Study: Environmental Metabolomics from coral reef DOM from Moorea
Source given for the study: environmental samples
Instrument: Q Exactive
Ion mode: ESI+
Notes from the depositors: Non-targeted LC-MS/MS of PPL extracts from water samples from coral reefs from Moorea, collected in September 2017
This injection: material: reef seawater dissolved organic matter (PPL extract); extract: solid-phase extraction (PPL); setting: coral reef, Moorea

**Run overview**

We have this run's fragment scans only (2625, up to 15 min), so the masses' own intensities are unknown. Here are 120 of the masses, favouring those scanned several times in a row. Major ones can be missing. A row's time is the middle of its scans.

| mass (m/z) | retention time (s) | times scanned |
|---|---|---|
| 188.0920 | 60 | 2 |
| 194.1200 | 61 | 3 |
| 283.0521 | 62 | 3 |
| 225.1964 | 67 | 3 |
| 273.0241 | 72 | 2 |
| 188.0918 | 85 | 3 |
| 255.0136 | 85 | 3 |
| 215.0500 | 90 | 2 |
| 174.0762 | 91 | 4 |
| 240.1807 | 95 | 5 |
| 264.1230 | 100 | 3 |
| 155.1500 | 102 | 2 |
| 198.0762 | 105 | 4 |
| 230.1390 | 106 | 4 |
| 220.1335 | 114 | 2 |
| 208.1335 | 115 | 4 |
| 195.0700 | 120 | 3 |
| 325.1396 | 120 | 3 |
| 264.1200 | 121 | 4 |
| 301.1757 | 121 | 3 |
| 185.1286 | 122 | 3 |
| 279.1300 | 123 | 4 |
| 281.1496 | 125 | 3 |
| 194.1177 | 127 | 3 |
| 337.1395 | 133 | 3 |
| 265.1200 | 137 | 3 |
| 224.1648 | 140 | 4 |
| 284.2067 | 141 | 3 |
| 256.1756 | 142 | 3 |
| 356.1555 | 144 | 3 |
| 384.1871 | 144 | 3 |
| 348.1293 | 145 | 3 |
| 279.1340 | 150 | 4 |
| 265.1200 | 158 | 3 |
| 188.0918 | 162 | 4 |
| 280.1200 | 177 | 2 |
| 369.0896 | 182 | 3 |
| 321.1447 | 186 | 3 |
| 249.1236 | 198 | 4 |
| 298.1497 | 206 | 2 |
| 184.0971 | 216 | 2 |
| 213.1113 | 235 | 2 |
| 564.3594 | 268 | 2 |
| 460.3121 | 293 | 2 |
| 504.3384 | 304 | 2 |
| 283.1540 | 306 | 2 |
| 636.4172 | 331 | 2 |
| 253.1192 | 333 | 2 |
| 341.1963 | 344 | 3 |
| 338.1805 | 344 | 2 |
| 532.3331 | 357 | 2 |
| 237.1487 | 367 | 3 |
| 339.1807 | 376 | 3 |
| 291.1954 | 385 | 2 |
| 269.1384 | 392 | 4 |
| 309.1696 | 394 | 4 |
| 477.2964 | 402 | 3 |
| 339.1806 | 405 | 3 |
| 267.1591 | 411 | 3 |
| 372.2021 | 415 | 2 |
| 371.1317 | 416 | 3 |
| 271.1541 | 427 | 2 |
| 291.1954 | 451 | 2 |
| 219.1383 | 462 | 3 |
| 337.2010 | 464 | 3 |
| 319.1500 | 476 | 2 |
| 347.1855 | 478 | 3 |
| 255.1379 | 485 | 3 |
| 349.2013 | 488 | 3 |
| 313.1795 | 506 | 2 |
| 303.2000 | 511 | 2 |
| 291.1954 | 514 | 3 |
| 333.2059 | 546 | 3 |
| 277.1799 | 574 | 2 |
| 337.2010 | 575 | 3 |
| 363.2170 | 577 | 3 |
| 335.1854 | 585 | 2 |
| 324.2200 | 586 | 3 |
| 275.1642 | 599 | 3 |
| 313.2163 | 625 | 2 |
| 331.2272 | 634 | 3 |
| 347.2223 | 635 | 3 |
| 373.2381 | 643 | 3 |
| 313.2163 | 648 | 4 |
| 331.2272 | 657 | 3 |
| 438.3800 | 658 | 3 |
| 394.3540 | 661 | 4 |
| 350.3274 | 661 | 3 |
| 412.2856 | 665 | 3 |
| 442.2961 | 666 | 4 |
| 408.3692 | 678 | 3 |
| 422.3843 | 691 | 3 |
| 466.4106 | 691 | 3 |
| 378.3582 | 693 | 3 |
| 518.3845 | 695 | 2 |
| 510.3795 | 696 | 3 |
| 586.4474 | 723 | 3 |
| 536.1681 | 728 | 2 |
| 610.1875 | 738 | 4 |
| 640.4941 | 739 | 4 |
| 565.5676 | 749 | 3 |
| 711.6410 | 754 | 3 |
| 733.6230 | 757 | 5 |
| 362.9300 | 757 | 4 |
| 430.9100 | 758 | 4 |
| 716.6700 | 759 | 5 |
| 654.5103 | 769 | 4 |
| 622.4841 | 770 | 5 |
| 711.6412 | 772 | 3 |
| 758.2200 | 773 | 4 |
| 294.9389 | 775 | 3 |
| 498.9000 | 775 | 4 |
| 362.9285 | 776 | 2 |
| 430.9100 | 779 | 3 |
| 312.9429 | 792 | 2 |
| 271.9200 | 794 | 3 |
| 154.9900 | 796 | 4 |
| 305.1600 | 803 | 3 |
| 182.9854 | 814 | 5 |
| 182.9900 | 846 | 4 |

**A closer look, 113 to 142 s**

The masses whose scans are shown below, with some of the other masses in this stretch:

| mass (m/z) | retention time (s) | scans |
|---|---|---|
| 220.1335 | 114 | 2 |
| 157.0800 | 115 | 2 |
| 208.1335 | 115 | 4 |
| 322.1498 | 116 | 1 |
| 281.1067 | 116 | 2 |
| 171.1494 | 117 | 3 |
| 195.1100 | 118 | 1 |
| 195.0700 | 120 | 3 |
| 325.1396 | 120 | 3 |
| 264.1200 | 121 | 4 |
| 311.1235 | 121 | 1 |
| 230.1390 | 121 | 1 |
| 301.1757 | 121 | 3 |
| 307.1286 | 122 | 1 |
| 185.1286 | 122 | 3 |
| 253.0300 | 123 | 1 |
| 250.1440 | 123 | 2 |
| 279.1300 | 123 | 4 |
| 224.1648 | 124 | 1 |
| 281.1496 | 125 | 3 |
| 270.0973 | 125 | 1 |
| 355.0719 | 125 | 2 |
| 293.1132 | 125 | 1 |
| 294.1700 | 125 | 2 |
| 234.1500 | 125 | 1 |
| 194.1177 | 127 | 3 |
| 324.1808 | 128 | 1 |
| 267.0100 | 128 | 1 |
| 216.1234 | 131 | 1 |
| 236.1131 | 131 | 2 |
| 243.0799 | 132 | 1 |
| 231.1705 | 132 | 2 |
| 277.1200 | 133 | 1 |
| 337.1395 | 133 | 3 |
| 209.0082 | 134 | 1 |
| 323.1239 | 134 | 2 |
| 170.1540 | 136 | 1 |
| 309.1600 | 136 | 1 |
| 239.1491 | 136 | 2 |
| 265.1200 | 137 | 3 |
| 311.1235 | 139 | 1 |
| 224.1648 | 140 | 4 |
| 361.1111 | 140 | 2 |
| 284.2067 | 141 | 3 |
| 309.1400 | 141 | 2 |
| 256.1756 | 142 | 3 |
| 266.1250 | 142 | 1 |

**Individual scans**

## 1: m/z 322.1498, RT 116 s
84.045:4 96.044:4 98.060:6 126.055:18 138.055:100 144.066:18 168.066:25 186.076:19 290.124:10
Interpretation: Ion C13H24NO8+, likely [M+H]+ of C13H23NO8; structure open. Estimated probability 0.99. Likely class: Organooxygen compounds.
Peaks:
84.045 C4H6NO+
96.044 C5H6NO+
98.060 C5H8NO+
126.055 C6H8NO2+
138.055 C7H8NO2+
144.066 C6H10NO3+
168.066 C8H10NO3+
186.076 C8H12NO4+
290.124 C12H20NO7+

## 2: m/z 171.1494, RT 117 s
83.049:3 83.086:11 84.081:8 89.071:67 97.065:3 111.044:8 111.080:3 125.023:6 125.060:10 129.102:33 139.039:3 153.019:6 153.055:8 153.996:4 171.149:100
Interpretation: Ion C9H19N2O+, likely [M+H]+ of C9H18N2O; structure open. Estimated probability 0.98.
Peaks:
83.049 C5H7O+
83.086 C6H11+
84.081 C5H10N+
89.071 C3H9N2O+
97.065 C6H9O+
111.080 C7H11O+
129.102 C6H13N2O+
171.149 precursor

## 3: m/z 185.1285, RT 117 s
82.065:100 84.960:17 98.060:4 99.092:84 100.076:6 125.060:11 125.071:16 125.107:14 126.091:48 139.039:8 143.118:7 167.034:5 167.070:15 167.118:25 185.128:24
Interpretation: The ion is C9H17N2O2+. Estimated probability 0.98.
Peaks:
82.065 C5H8N+
98.060 C5H8NO+
99.092 C5H11N2+
100.076 C5H10NO+
125.060 C7H9O2+
125.071 C6H9N2O+
125.107 C7H13N2+
126.091 C7H12NO+
143.118 C7H15N2O+
167.118 C9H15N2O+
185.128 precursor

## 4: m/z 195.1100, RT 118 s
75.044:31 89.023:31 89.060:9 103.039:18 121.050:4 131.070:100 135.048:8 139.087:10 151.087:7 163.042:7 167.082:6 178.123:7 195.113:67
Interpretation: By mass alone: 151.087 C8H11N2O+, 139.087 C7H11N2O+, 89.060 C4H9O2+, 75.044 C3H7O2+. No confident formula. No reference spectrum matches.

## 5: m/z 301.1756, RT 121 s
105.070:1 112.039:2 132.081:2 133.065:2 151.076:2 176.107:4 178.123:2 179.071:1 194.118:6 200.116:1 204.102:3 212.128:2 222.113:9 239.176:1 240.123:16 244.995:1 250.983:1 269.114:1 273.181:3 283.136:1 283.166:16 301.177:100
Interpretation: The ion is C14H25N2O5+. Estimated probability 0.94.
Peaks:
105.070 C8H9+
112.039 C5H6NO2+
132.081 C9H10N+
133.065 C9H9O+
151.076 C9H11O2+
176.107 C11H14NO+
178.123 C11H16NO+
194.118 C11H16NO2+
204.102 C12H14NO2+
212.128 C11H18NO3+
222.113 C12H16NO3+
239.176 C13H23N2O2+
240.123 C12H18NO4+
273.181 C13H25N2O4+
283.166 C14H23N2O4+
301.177 precursor

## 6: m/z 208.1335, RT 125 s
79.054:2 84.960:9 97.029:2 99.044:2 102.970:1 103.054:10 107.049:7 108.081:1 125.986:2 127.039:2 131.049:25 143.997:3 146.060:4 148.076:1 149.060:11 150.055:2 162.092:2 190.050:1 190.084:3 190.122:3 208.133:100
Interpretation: The ion is C12H18NO2+. Estimated probability 1.00.
Peaks:
79.054 C6H7+
97.029 C5H5O2+
99.044 C5H7O2+
103.054 C8H7+
107.049 C7H7O+
108.081 C7H10N+
131.049 C9H7O+
146.060 C9H8NO+
148.076 C9H10NO+
149.060 C9H9O2+
150.055 C8H8NO2+
162.092 C10H12NO+
190.122 C12H16NO+
208.133 precursor

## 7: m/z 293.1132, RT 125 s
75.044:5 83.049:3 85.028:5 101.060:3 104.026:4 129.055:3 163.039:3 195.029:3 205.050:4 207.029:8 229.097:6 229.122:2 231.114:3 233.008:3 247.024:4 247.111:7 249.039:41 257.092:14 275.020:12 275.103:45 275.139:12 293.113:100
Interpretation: Ion C14H17N2O5+, likely [M+H]+ of C14H16N2O5; structure open. Estimated probability 0.78.
Peaks:
75.044 C3H7O2+
83.049 C5H7O+
85.028 C4H5O2+
101.060 C5H9O2+
129.055 C6H9O3+
163.039 C9H7O3+
195.029 C9H7O5+
205.050 C11H9O4+
207.029 C10H7O5+
229.097 C13H13N2O2+
257.092 C14H13N2O3+
275.103 C14H15N2O4+
293.113 precursor

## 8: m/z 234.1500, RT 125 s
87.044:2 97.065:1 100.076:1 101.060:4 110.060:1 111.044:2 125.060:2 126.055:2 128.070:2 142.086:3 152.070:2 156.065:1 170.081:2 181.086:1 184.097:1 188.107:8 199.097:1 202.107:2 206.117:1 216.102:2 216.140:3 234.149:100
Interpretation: The ion is C14H20NO2+. Estimated probability 0.99.
Peaks:
87.044 C4H7O2+
97.065 C6H9O+
100.076 C5H10NO+
101.060 C5H9O2+
110.060 C6H8NO+
111.044 C6H7O2+
125.060 C7H9O2+
126.055 C6H8NO2+
128.070 C6H10NO2+
142.086 C7H12NO2+
152.070 C8H10NO2+
188.107 C12H14NO+
206.117 C12H16NO2+
234.149 precursor

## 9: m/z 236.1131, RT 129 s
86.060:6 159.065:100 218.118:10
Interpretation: [M+NH4]+ of C9H14O6, probably triacetin, CC(=O)OCC(COC(C)=O)OC(C)=O. Estimated probability 0.82.
Possible structures for C9H14O6 [M+NH4]+ (probability):
triacetin, CC(=O)OCC(COC(C)=O)OC(C)=O 0.82
1,1-diacetyloxypropan-2-yl acetate, CC(=O)OC(C)C(OC(C)=O)OC(C)=O 0.04
something else 0.14
Peaks:
159.065 C7H11O4+

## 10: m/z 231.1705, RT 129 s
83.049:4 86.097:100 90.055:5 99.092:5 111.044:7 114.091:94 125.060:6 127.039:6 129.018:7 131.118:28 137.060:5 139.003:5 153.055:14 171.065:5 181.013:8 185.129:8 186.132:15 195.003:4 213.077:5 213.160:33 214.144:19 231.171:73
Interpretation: Ion C11H23N2O3+, likely [M+H]+ of C11H22N2O3; structure open. Estimated probability 0.85.
Peaks:
83.049 C5H7O+
86.097 C5H12N+
90.055 C3H8NO2+
99.092 C5H11N2+
111.044 C6H7O2+
114.091 C6H12NO+
125.060 C7H9O2+
127.039 C6H7O3+
131.118 C6H15N2O+
185.129 C9H17N2O2+
213.160 C11H21N2O2+
214.144 C11H20NO3+
231.171 precursor

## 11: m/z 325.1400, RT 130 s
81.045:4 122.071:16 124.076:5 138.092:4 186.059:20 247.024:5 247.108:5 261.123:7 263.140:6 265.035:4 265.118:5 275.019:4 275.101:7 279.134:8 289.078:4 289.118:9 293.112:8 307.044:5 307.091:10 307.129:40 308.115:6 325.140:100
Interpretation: Ion formula probably C15H21N2O6+.

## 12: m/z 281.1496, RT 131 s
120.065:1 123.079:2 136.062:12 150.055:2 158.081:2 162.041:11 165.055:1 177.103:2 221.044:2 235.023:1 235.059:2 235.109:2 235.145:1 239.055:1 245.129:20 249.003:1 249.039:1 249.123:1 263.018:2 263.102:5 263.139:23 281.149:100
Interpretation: Ion C14H21N2O4+, likely [M+H]+ of C14H20N2O4; structure open. Estimated probability 0.83.
Peaks:
120.065 C4H10NO3+
150.055 C8H8NO2+
158.081 C7H12NO3+
165.055 C9H9O3+
177.103 C10H13N2O+
235.145 C13H19N2O2+
245.129 C14H17N2O2+
249.123 C13H17N2O3+
263.139 C14H19N2O3+
281.149 precursor

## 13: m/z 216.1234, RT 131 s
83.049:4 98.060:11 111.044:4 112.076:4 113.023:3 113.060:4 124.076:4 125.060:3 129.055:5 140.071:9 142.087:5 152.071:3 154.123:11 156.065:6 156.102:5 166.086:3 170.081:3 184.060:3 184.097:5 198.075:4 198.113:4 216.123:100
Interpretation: Ion C10H18NO4+, likely [M+H]+ of C10H17NO4; structure open. Estimated probability 0.83.
Peaks:
83.049 C5H7O+
98.060 C5H8NO+
111.044 C6H7O2+
112.076 C6H10NO+
113.023 C5H5O3+
113.060 C6H9O2+
124.076 C7H10NO+
125.060 C7H9O2+
129.055 C6H9O3+
140.071 C7H10NO2+
142.087 C7H12NO2+
152.071 C8H10NO2+
154.123 C9H16NO+
156.065 C7H10NO3+
156.102 C8H14NO2+
166.086 C9H12NO2+
170.081 C8H12NO3+
184.097 C9H14NO3+
198.113 C10H16NO3+
216.123 precursor

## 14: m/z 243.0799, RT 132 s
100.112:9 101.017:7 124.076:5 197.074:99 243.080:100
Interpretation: Ion C10H15N2O3S+, likely [M+H]+ of C10H14N2O3S; structure open. Estimated probability 0.84.
Possible structures for C10H14N2O3S [M+H]+ (probability):
alpha-Dehydrobiotin, O=C(O)C=CCCC1SCC2NC(=O)NC21 0.13
something else 0.87
Peaks:
101.017 C3H5N2S+
124.076 C7H10NO+
197.074 C9H13N2OS+
243.080 precursor

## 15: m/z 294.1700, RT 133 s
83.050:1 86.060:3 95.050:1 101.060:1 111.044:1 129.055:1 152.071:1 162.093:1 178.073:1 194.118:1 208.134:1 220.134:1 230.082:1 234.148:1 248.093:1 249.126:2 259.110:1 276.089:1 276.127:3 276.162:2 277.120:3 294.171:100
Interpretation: The ion is C16H24NO4+. A better scan would help confirm this.

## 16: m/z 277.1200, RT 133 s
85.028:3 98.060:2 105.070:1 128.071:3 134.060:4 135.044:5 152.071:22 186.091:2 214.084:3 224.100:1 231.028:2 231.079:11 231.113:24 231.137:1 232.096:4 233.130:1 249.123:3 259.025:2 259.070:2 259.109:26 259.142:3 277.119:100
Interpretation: Ion C14H17N2O4+, likely [M+H]+ of C14H16N2O4; structure open. Estimated probability 0.71.
Peaks:
85.028 C4H5O2+
98.060 C5H8NO+
105.070 C8H9+
128.071 C6H10NO2+
134.060 C8H8NO+
135.044 C8H7O2+
152.071 C8H10NO2+
186.091 C12H12NO+
231.113 C13H15N2O2+
249.123 C13H17N2O3+
259.109 C14H15N2O3+
277.119 precursor

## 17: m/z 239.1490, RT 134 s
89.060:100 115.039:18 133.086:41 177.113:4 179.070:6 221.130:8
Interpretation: The ion is C10H23O6+. Estimated probability 1.00. Likely class: Organooxygen compounds. May be an in-source fragment.
Peaks:
89.060 C4H9O2+
115.039 C5H7O3+
133.086 C6H13O3+
177.113 C8H17O4+

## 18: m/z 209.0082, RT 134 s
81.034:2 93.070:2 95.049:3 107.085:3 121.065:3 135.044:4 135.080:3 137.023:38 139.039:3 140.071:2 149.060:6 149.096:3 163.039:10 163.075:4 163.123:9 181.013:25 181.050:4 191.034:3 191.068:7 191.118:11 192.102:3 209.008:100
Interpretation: Ion formula probably C9H5O6+. Estimated probability 0.89.
Peaks:
137.023 C7H5O3+
181.013 C8H5O5+
209.008 precursor

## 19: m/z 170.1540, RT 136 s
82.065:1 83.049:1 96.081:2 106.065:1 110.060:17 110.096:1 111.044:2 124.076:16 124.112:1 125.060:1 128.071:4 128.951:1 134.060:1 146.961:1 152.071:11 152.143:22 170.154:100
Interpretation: Ion formula probably C10H20NO+. The call may need more than this one scan.

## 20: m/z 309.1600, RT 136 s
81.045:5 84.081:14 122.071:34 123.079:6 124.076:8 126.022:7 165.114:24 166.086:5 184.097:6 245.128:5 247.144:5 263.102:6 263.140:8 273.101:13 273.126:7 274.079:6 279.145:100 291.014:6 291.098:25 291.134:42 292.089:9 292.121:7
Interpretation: By mass alone: 165.114 C8H13N4+, 124.076 C7H10NO+, 122.071 C6H8N3+, 84.081 C5H10N+, 81.045 C4H5N2+. No confident formula. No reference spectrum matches.

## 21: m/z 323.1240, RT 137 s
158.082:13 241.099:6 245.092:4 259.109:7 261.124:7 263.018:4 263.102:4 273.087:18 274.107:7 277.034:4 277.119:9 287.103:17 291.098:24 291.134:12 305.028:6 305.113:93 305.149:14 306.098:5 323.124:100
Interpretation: The ion is C15H19N2O6+. Estimated probability 0.94.
Peaks:
158.082 C7H12NO3+
245.092 C13H13N2O3+
259.109 C14H15N2O3+
261.124 C14H17N2O3+
273.087 C14H13N2O4+
277.119 C14H17N2O4+
287.103 C15H15N2O4+
291.098 C14H15N2O5+
305.113 C15H17N2O5+
306.098 C15H16NO6+
323.124 precursor

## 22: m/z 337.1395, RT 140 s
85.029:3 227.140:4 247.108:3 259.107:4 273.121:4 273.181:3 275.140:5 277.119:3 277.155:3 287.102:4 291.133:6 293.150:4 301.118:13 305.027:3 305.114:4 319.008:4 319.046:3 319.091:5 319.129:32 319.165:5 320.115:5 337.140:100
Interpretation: Ion formula probably C16H21N2O6+. Estimated probability 0.85.
Peaks:
85.029 C4H5O2+
247.108 C13H15N2O3+
259.107 C14H15N2O3+
273.121 C12H19NO6+•
275.140 C15H19N2O3+
277.119 C14H17N2O4+
293.150 C15H21N2O4+
301.118 C16H17N2O4+
305.114 C15H17N2O5+
319.129 C16H19N2O5+
337.140 precursor

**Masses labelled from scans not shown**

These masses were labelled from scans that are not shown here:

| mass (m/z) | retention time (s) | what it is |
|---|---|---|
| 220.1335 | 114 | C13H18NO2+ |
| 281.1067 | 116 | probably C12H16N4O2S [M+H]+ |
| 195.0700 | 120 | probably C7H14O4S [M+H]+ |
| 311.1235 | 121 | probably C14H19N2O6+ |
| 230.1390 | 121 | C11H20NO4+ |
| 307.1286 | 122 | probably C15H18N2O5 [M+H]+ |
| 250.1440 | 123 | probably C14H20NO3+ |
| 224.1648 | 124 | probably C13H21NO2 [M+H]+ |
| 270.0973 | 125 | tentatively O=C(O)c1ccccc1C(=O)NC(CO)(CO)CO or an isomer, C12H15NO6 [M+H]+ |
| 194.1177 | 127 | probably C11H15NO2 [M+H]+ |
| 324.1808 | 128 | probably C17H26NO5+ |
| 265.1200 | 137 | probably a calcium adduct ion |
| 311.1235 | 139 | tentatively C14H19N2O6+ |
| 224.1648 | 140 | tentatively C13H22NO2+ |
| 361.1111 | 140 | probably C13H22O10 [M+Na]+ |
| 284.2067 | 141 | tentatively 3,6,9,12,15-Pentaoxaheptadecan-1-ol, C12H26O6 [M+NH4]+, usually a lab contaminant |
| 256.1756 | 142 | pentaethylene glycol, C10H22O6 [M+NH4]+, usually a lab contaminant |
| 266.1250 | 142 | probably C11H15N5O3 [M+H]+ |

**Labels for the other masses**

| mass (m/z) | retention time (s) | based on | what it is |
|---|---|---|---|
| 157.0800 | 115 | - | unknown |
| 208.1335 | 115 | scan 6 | C12H18NO2+ |
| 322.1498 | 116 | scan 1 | probably C13H23NO8 [M+H]+ |
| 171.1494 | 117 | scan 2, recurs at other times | probably C9H18N2O [M+H]+ (perhaps background, or a peak's tail) |
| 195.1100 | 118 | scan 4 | unknown |
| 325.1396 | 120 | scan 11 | tentatively C15H21N2O6+ |
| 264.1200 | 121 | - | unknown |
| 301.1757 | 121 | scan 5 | C14H25N2O5+ |
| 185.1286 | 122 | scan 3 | C9H17N2O2+ |
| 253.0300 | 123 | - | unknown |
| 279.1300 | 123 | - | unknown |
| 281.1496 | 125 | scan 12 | probably C14H20N2O4 [M+H]+ |
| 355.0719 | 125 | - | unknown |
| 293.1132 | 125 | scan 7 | probably C14H16N2O5 [M+H]+ |
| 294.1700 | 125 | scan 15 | probably C16H24NO4+ |
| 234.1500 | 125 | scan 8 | C14H20NO2+ |
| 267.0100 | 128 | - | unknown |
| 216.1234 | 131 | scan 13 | probably C10H17NO4 [M+H]+ |
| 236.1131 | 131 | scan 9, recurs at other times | likely triacetin, C9H14O6 [M+NH4]+ (perhaps background, or a peak's tail) |
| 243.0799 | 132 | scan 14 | probably C10H14N2O3S [M+H]+ |
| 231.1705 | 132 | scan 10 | probably C11H22N2O3 [M+H]+ |
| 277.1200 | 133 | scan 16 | probably C14H16N2O4 [M+H]+ |
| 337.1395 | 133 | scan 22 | tentatively C16H21N2O6+ |
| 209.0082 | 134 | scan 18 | tentatively C9H5O6+ |
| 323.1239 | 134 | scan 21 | C15H19N2O6+ |
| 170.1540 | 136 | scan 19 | tentatively C10H20NO+ |
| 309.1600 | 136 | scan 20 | unknown |
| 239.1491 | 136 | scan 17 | C10H23O6+ |
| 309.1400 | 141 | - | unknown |